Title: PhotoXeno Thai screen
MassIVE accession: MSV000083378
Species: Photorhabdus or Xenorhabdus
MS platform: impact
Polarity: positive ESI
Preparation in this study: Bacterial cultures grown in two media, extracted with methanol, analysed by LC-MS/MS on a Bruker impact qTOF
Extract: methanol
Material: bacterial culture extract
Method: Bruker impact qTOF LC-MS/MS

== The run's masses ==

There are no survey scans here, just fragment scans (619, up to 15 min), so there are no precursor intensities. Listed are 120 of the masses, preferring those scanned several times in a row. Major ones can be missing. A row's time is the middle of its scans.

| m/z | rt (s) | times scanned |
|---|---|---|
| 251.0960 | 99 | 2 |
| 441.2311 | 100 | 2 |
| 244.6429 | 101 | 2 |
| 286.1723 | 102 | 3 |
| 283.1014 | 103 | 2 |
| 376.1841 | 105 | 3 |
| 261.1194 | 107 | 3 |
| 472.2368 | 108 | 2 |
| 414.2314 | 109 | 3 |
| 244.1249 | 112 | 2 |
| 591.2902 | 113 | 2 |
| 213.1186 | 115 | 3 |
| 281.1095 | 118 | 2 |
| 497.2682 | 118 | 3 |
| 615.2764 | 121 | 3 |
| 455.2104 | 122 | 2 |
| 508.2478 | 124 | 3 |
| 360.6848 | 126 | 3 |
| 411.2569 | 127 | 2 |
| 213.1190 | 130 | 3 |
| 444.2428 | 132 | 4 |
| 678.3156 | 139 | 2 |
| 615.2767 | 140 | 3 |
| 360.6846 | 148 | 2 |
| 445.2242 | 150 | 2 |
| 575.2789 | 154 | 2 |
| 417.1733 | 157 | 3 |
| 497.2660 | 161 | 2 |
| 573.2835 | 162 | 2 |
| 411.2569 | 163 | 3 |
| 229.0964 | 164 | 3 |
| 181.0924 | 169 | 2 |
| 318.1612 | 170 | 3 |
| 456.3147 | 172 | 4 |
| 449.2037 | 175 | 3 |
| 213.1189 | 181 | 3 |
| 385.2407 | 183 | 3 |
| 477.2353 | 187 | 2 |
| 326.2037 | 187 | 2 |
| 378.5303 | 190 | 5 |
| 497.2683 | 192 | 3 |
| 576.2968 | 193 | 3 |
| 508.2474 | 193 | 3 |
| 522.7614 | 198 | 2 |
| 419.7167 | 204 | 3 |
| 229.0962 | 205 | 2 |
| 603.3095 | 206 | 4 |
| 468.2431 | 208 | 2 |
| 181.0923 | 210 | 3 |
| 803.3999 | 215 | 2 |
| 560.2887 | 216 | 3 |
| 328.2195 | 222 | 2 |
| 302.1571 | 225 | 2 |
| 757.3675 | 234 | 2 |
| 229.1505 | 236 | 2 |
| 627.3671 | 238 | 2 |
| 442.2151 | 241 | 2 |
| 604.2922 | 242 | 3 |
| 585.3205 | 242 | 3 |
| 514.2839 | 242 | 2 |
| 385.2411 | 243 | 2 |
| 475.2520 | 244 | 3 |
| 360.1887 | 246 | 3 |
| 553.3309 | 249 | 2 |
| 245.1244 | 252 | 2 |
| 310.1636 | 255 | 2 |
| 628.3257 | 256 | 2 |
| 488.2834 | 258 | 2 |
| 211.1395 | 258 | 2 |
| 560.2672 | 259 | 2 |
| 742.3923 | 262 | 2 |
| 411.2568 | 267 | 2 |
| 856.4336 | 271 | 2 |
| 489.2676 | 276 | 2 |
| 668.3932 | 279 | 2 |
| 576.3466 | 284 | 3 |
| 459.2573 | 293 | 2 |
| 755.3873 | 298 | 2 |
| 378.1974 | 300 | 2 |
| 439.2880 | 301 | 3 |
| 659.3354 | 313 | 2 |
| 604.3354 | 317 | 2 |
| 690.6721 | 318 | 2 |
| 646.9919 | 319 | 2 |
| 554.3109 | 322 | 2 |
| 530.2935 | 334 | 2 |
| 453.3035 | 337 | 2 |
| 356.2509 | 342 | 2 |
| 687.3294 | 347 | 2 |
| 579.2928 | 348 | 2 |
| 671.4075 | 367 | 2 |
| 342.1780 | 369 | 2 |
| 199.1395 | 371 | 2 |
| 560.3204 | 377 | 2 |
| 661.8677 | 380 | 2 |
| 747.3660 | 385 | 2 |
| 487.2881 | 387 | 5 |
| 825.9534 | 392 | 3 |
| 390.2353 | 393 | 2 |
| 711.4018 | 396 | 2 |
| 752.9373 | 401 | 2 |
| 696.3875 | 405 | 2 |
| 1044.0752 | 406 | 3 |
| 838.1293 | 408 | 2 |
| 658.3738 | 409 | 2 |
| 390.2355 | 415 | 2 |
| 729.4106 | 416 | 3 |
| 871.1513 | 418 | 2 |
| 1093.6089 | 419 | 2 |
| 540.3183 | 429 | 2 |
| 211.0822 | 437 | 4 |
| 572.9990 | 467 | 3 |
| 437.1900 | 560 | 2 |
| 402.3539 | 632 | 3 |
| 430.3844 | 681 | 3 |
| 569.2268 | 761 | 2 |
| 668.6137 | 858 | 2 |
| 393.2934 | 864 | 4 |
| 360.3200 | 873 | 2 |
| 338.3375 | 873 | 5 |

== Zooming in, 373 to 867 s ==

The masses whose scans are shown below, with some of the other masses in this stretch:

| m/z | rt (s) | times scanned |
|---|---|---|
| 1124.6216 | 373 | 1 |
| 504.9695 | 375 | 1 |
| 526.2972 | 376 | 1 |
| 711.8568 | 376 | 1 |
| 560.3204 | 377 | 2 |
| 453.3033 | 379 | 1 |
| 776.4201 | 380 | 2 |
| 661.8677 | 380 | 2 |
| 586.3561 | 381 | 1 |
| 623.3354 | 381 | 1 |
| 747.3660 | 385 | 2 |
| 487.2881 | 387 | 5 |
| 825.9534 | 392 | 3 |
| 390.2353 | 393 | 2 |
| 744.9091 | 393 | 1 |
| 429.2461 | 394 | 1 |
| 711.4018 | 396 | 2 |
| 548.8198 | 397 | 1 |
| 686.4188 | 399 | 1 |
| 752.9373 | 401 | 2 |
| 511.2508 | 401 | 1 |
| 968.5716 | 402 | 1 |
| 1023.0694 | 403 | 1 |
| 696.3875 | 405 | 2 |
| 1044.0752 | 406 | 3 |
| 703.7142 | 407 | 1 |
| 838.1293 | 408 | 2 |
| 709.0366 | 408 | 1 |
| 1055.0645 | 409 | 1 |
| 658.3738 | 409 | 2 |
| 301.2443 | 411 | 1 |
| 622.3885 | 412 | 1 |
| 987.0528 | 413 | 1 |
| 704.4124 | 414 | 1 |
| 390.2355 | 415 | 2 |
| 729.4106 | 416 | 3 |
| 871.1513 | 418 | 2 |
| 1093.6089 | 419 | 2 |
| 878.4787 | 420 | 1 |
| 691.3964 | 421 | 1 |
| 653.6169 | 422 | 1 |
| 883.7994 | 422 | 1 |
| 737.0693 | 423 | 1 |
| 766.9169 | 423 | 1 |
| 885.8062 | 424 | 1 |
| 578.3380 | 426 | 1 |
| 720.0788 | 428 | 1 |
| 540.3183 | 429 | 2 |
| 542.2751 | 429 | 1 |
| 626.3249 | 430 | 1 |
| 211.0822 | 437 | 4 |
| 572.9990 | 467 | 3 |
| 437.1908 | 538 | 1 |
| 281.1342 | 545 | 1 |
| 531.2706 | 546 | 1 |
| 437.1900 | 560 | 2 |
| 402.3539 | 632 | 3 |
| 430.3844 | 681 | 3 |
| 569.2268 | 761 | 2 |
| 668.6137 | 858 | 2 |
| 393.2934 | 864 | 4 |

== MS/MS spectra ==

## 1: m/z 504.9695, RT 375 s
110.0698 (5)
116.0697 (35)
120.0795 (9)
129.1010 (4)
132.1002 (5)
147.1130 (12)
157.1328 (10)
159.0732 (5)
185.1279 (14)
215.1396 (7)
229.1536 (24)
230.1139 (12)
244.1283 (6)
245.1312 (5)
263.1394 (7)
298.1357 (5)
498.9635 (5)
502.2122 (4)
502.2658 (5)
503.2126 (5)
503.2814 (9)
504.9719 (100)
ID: Likely CC1(C)OCC(NC(=O)Nc2ccc(Br)cc2Br)C(c2ccccc2)O1 (C19H20Br2N2O3, [M+Na]+). (p = 0.83).
Peak formulas, by exact mass: m/z 116.0697 C5H10NO2+ | m/z 132.1002 C6H14NO2+ | m/z 157.1328 C8H17N2O+ | m/z 159.0732 C4H12N2NaO3+ | m/z 504.9719 C19H20Br2N2NaO3+ (precursor)
Candidates for C19H20Br2N2O3 [M+Na]+, with the chance of each: CC1(C)OCC(NC(=O)Nc2ccc(Br)cc2Br)C(c2ccccc2)O1 (83%) | other (17%)

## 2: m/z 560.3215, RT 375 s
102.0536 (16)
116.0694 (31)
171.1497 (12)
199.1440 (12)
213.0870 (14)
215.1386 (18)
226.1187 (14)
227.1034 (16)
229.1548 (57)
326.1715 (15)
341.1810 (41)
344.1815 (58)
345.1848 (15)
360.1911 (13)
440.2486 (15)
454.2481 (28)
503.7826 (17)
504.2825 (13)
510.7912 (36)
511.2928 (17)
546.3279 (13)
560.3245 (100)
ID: Small ions: 116.0694 C5H10NO2+, 102.0536 C4H8NO2+.

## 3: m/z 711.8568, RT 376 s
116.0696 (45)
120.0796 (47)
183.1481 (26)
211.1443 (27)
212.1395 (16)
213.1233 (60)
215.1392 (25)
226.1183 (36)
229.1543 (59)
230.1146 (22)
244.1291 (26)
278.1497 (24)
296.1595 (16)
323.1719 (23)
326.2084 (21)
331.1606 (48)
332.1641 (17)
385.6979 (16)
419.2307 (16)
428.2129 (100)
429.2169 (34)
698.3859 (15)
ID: Small ions: 116.0696 C5H10NO2+.

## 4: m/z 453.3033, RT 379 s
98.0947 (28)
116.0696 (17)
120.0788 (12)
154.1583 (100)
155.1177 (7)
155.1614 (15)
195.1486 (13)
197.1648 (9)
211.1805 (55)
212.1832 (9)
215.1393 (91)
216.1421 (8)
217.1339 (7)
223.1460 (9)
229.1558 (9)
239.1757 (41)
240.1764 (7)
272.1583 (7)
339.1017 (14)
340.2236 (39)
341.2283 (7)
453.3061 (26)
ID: Likely formula C23H40N4O5 ([M+H]+, ion C23H41N4O5+). (p = 0.74).
Peak formulas, by exact mass: m/z 98.0947 C6H12N+ | m/z 116.0696 C5H10NO2+ | m/z 154.1583 C10H20N+ | m/z 155.1177 C8H15N2O+ | m/z 195.1486 C11H19N2O+ | m/z 197.1648 C11H21N2O+ | m/z 211.1805 C12H23N2O+ | m/z 217.1339 C13H17N2O+ | m/z 223.1460 C17H19+ | m/z 272.1583 C12H22N3O4+ | m/z 453.3061 C23H41N4O5+ (precursor)

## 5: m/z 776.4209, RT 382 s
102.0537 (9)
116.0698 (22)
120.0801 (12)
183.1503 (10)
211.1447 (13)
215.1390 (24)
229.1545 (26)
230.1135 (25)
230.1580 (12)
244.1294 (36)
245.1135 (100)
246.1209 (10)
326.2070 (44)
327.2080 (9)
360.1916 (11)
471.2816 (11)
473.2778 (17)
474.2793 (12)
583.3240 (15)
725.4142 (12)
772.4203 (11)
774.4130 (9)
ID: Small ions: 116.0698 C5H10NO2+, 102.0537 C4H8NO2+.

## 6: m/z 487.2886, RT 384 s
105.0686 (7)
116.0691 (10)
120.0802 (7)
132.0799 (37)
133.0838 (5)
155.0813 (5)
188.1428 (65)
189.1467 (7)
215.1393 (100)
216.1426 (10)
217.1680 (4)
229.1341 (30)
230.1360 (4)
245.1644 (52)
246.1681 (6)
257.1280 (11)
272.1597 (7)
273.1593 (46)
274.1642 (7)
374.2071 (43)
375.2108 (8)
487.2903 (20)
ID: Likely formula C26H38N4O5 ([M+H]+, ion C26H39N4O5+). (p = 0.77).
Peak formulas, by exact mass: m/z 105.0686 C8H9+ | m/z 116.0691 C5H10NO2+ | m/z 132.0799 C9H10N+ | m/z 155.0813 C7H11N2O2+ | m/z 188.1428 C13H18N+ | m/z 217.1680 C14H21N2+ | m/z 229.1341 C14H17N2O+ | m/z 245.1644 C15H21N2O+ | m/z 273.1593 C16H21N2O2+ | m/z 487.2903 C26H39N4O5+ (precursor)

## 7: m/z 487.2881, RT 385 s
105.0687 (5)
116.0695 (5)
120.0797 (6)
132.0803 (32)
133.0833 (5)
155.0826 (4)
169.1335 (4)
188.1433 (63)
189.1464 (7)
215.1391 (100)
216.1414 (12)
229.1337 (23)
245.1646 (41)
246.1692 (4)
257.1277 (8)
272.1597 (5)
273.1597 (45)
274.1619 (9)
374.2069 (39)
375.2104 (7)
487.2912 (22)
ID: Likely formula C26H38N4O5 ([M+H]+, ion C26H39N4O5+). (p = 0.77).
Peak formulas, by exact mass: m/z 105.0687 C8H9+ | m/z 116.0695 C5H10NO2+ | m/z 132.0803 C9H10N+ | m/z 169.1335 C9H17N2O+ | m/z 188.1433 C13H18N+ | m/z 215.1391 C10H19N2O3+ | m/z 229.1337 C14H17N2O+ | m/z 245.1646 C15H21N2O+ | m/z 257.1277 C15H17N2O2+ | m/z 273.1597 C16H21N2O2+ | m/z 487.2912 C26H39N4O5+ (precursor)

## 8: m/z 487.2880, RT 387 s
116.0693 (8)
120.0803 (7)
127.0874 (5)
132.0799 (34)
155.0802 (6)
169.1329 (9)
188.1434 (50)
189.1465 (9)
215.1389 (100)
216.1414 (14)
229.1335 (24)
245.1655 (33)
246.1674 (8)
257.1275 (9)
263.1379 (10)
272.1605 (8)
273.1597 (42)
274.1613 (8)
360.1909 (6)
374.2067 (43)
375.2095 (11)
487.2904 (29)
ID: Likely formula C26H38N4O5 ([M+H]+, ion C26H39N4O5+). (p = 0.76).
Peak formulas, by exact mass: m/z 116.0693 C5H10NO2+ | m/z 127.0874 C6H11N2O+ | m/z 132.0799 C9H10N+ | m/z 155.0802 C7H11N2O2+ | m/z 169.1329 C9H17N2O+ | m/z 188.1434 C13H18N+ | m/z 215.1389 C10H19N2O3+ | m/z 229.1335 C14H17N2O+ | m/z 245.1655 C15H21N2O+ | m/z 257.1275 C15H17N2O2+ | m/z 263.1379 C14H19N2O3+ | m/z 273.1597 C16H21N2O2+ | m/z 487.2904 C26H39N4O5+ (precursor)

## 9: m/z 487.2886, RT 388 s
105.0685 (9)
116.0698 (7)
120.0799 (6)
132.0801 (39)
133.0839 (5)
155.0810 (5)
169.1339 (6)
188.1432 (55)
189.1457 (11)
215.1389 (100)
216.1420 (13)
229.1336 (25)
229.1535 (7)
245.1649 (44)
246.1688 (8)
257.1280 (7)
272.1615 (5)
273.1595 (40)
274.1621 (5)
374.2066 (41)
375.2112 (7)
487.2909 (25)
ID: Likely formula C26H38N4O5 ([M+H]+, ion C26H39N4O5+). (p = 0.77).
Peak formulas, by exact mass: m/z 105.0685 C8H9+ | m/z 116.0698 C5H10NO2+ | m/z 132.0801 C9H10N+ | m/z 155.0810 C7H11N2O2+ | m/z 169.1339 C9H17N2O+ | m/z 188.1432 C13H18N+ | m/z 215.1389 C10H19N2O3+ | m/z 229.1336 C14H17N2O+ | m/z 245.1649 C15H21N2O+ | m/z 273.1595 C16H21N2O2+ | m/z 487.2909 C26H39N4O5+ (precursor)

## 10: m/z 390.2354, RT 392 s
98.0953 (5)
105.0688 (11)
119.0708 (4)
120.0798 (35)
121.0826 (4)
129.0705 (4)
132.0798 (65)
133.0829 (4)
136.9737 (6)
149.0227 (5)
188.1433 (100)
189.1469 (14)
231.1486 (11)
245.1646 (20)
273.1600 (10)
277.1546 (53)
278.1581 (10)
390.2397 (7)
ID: Ion formula probably C21H32N3O4+. (p = 0.78).
Peak formulas, by exact mass: m/z 98.0953 C6H12N+ | m/z 105.0688 C8H9+ | m/z 119.0708 C5H11O3+ | m/z 129.0705 C10H9+ | m/z 132.0798 C9H10N+ | m/z 149.0227 C8H5O3+ | m/z 188.1433 C13H18N+ | m/z 231.1486 C14H19N2O+ | m/z 245.1646 C15H21N2O+ | m/z 273.1600 C16H21N2O2+ | m/z 390.2397 C21H32N3O4+ (precursor)

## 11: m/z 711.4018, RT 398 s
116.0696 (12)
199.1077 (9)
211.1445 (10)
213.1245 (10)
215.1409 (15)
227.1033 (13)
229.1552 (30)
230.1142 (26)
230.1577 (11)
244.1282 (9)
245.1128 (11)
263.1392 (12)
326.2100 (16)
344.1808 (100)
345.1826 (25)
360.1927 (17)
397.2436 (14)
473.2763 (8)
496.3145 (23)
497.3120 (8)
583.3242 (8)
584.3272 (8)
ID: Small ions: 116.0696 C5H10NO2+.

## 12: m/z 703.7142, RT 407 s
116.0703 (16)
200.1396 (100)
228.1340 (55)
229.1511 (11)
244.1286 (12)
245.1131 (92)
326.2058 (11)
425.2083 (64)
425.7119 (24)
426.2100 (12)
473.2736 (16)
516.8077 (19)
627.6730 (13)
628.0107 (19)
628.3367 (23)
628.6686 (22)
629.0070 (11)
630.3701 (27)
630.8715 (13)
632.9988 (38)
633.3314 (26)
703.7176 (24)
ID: Small ions: 116.0703 C5H10NO2+.

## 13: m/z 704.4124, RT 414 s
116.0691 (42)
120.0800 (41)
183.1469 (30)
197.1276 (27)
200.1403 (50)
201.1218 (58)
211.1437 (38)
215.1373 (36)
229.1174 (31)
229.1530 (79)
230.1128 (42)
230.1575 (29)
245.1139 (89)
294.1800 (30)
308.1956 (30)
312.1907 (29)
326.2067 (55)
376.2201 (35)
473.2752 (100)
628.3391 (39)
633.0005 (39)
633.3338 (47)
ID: Small ions: 116.0691 C5H10NO2+.

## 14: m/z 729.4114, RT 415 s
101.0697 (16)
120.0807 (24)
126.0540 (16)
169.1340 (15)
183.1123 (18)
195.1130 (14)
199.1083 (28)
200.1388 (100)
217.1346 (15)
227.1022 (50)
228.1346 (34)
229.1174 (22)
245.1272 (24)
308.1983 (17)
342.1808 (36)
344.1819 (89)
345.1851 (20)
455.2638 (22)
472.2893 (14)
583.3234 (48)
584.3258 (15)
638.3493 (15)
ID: Losses from the precursor: C3H9NO2 to 638.3493. Small ions: 101.0697 C4H9N2O+.

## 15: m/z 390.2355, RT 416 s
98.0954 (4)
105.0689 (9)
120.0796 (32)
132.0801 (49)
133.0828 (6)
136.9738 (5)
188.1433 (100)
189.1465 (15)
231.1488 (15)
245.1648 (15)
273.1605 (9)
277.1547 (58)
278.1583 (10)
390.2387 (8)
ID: Ion formula probably C21H32N3O4+. (p = 0.78).
Peak formulas, by exact mass: m/z 98.0954 C6H12N+ | m/z 105.0689 C8H9+ | m/z 132.0801 C9H10N+ | m/z 188.1433 C13H18N+ | m/z 231.1488 C14H19N2O+ | m/z 245.1648 C15H21N2O+ | m/z 273.1605 C16H21N2O2+ | m/z 390.2387 C21H32N3O4+ (precursor)

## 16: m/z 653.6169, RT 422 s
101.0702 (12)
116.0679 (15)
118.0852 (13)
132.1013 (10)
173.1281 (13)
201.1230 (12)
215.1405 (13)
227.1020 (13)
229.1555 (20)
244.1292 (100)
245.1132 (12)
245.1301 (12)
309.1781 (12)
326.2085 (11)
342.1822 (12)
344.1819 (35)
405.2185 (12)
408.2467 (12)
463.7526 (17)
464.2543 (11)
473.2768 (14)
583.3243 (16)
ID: Formula candidates: C40H81N2O4+, score 0.32. Small ions: 118.0852 C5H12NO2+, 101.0702 C4H9N2O+.

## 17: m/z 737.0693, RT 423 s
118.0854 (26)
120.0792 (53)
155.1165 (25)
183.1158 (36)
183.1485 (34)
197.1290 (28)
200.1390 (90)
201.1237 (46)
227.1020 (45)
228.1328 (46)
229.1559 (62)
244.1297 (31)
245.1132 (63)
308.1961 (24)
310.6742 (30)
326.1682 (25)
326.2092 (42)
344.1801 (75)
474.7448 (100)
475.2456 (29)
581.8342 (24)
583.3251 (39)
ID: Small ions: 118.0854 C5H12NO2+.

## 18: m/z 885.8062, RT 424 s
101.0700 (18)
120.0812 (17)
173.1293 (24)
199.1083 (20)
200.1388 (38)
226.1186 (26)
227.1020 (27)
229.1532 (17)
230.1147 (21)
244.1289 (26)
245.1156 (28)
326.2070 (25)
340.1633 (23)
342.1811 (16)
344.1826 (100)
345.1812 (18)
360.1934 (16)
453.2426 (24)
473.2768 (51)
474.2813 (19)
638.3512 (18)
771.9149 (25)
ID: Small ions: 101.0700 C4H9N2O+.

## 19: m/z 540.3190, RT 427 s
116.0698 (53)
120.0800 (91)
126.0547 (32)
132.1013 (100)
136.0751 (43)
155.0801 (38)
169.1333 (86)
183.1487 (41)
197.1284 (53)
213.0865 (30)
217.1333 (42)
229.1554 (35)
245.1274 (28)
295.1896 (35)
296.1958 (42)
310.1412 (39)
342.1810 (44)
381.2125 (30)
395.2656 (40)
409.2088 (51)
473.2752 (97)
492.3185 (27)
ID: Losses from the precursor: CH4S to 492.3185. Small ions: 116.0698 C5H10NO2+.

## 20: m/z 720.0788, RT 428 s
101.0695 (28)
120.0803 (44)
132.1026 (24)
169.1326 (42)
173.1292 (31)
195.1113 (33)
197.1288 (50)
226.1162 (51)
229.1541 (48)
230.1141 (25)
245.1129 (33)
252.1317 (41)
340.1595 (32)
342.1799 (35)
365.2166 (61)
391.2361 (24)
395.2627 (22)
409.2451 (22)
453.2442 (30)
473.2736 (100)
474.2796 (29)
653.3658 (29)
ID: Small ions: 101.0695 C4H9N2O+.

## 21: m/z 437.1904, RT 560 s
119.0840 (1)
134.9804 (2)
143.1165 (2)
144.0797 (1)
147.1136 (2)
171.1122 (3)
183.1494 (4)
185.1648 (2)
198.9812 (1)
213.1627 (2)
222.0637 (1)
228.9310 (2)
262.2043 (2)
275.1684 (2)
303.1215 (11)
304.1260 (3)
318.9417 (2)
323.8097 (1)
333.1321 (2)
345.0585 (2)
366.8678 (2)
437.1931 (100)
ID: Ion formula probably C24H30NaO6+. This scan alone may not settle the call.

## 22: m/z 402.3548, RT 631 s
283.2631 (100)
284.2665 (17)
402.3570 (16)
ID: Likely 2-hexadecanoyloxyethyl-bis(2-hydroxyethyl)-methylazanium, CCCCCCCCCCCCCCCC(=O)OCC[N+](C)(CCO)CCO or a close isomer (C23H48NO4, [M]+). (p = 0.70).
Peak formulas, by exact mass: m/z 283.2631 C18H35O2+ | m/z 402.3570 C23H48NO4+ (precursor)

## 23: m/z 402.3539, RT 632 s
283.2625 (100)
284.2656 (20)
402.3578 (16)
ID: Likely 2-hexadecanoyloxyethyl-bis(2-hydroxyethyl)-methylazanium, CCCCCCCCCCCCCCCC(=O)OCC[N+](C)(CCO)CCO or a close isomer (C23H48NO4, [M]+). (p = 0.70).
Peak formulas, by exact mass: m/z 283.2625 C18H35O2+ | m/z 402.3578 C23H48NO4+ (precursor)

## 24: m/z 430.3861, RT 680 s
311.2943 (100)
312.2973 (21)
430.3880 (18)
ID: [M]+ of C25H52NO4; a weak lead is bis(2-hydroxyethyl)-methyl-(2-octadecanoyloxyethyl)azanium, CCCCCCCCCCCCCCCCCC(=O)OCC[N+](C)(CCO)CCO or something close to it. (p = 0.62).
Peak formulas, by exact mass: m/z 311.2943 C20H39O2+ | m/z 430.3880 C25H52NO4+ (precursor)

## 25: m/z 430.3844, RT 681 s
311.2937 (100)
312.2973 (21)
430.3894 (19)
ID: [M]+ of C25H52NO4; a weak lead is bis(2-hydroxyethyl)-methyl-(2-octadecanoyloxyethyl)azanium, CCCCCCCCCCCCCCCCCC(=O)OCC[N+](C)(CCO)CCO or something close to it. (p = 0.62).
Peak formulas, by exact mass: m/z 311.2937 C20H39O2+ | m/z 430.3894 C25H52NO4+ (precursor)

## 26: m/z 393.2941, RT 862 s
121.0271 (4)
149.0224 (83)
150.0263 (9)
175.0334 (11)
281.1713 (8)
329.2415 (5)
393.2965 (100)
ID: Likely formula C22H42O4 ([M+Na]+, ion C22H42NaO4+).

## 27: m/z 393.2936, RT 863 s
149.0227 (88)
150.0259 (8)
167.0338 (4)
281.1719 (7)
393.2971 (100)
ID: Likely formula C22H42O4 ([M+Na]+, ion C22H42NaO4+).

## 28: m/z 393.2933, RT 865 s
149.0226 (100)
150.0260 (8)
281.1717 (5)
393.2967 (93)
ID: Likely formula C22H42O4 ([M+Na]+, ion C22H42NaO4+).

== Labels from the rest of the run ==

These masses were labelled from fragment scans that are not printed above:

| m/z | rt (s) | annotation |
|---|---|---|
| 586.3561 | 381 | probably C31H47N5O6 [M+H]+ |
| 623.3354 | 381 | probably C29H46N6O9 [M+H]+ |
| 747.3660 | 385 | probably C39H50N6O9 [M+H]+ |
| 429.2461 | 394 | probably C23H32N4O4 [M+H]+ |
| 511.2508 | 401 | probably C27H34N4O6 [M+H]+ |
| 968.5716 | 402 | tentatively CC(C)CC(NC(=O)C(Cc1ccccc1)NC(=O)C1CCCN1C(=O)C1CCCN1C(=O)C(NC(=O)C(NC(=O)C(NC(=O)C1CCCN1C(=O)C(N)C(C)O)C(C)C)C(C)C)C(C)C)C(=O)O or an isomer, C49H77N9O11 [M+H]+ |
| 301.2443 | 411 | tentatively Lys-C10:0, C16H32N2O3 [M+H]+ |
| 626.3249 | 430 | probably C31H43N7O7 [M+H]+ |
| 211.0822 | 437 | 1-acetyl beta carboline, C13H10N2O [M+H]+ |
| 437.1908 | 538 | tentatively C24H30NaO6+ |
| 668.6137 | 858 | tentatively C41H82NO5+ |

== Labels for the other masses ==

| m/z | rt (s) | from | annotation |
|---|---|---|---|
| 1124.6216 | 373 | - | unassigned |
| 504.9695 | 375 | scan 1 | likely CC1(C)OCC(NC(=O)Nc2ccc(Br)cc2Br)C(c2ccccc2)O1, C19H20Br2N2O3 [M+Na]+ |
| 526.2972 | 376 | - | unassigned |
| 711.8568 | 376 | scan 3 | unassigned |
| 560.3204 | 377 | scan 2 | unassigned |
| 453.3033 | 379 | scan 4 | probably C23H40N4O5 [M+H]+ |
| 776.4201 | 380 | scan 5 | unassigned |
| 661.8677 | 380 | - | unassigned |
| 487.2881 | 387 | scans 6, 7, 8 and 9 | probably C26H38N4O5 [M+H]+ |
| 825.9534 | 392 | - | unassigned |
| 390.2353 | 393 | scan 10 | tentatively C21H32N3O4+ |
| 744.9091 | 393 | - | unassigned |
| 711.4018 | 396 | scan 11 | unassigned |
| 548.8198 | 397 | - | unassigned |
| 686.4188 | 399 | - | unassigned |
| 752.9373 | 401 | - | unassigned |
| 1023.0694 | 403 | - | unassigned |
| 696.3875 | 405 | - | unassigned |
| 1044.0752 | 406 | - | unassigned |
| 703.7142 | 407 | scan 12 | unassigned |
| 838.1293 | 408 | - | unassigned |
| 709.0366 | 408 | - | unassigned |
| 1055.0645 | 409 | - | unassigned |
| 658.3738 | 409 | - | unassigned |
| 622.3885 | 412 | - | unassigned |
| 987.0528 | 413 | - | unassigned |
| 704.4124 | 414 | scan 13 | unassigned |
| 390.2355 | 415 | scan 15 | tentatively C21H32N3O4+ |
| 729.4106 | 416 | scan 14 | unassigned |
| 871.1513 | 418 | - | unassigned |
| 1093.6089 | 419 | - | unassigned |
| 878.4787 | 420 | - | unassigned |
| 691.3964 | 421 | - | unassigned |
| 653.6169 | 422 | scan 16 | unassigned |
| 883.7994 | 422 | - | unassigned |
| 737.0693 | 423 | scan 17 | unassigned |
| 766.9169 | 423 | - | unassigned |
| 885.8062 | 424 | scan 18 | unassigned |
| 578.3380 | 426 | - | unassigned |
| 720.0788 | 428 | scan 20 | unassigned |
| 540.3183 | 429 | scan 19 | unassigned |
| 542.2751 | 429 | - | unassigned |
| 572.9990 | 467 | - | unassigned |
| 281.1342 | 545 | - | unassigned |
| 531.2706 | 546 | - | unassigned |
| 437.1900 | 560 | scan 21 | tentatively C24H30NaO6+ |
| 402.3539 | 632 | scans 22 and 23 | likely 2-hexadecanoyloxyethyl-bis(2-hydroxyethyl)-methylazanium or an isomer, C23H48NO4 [M]+, usually a lab contaminant |
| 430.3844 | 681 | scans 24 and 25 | tentatively bis(2-hydroxyethyl)-methyl-(2-octadecanoyloxyethyl)azanium or an isomer, C25H52NO4 [M]+, usually a lab contaminant |
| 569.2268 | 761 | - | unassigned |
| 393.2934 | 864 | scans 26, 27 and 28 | probably C22H42O4 [M+Na]+ |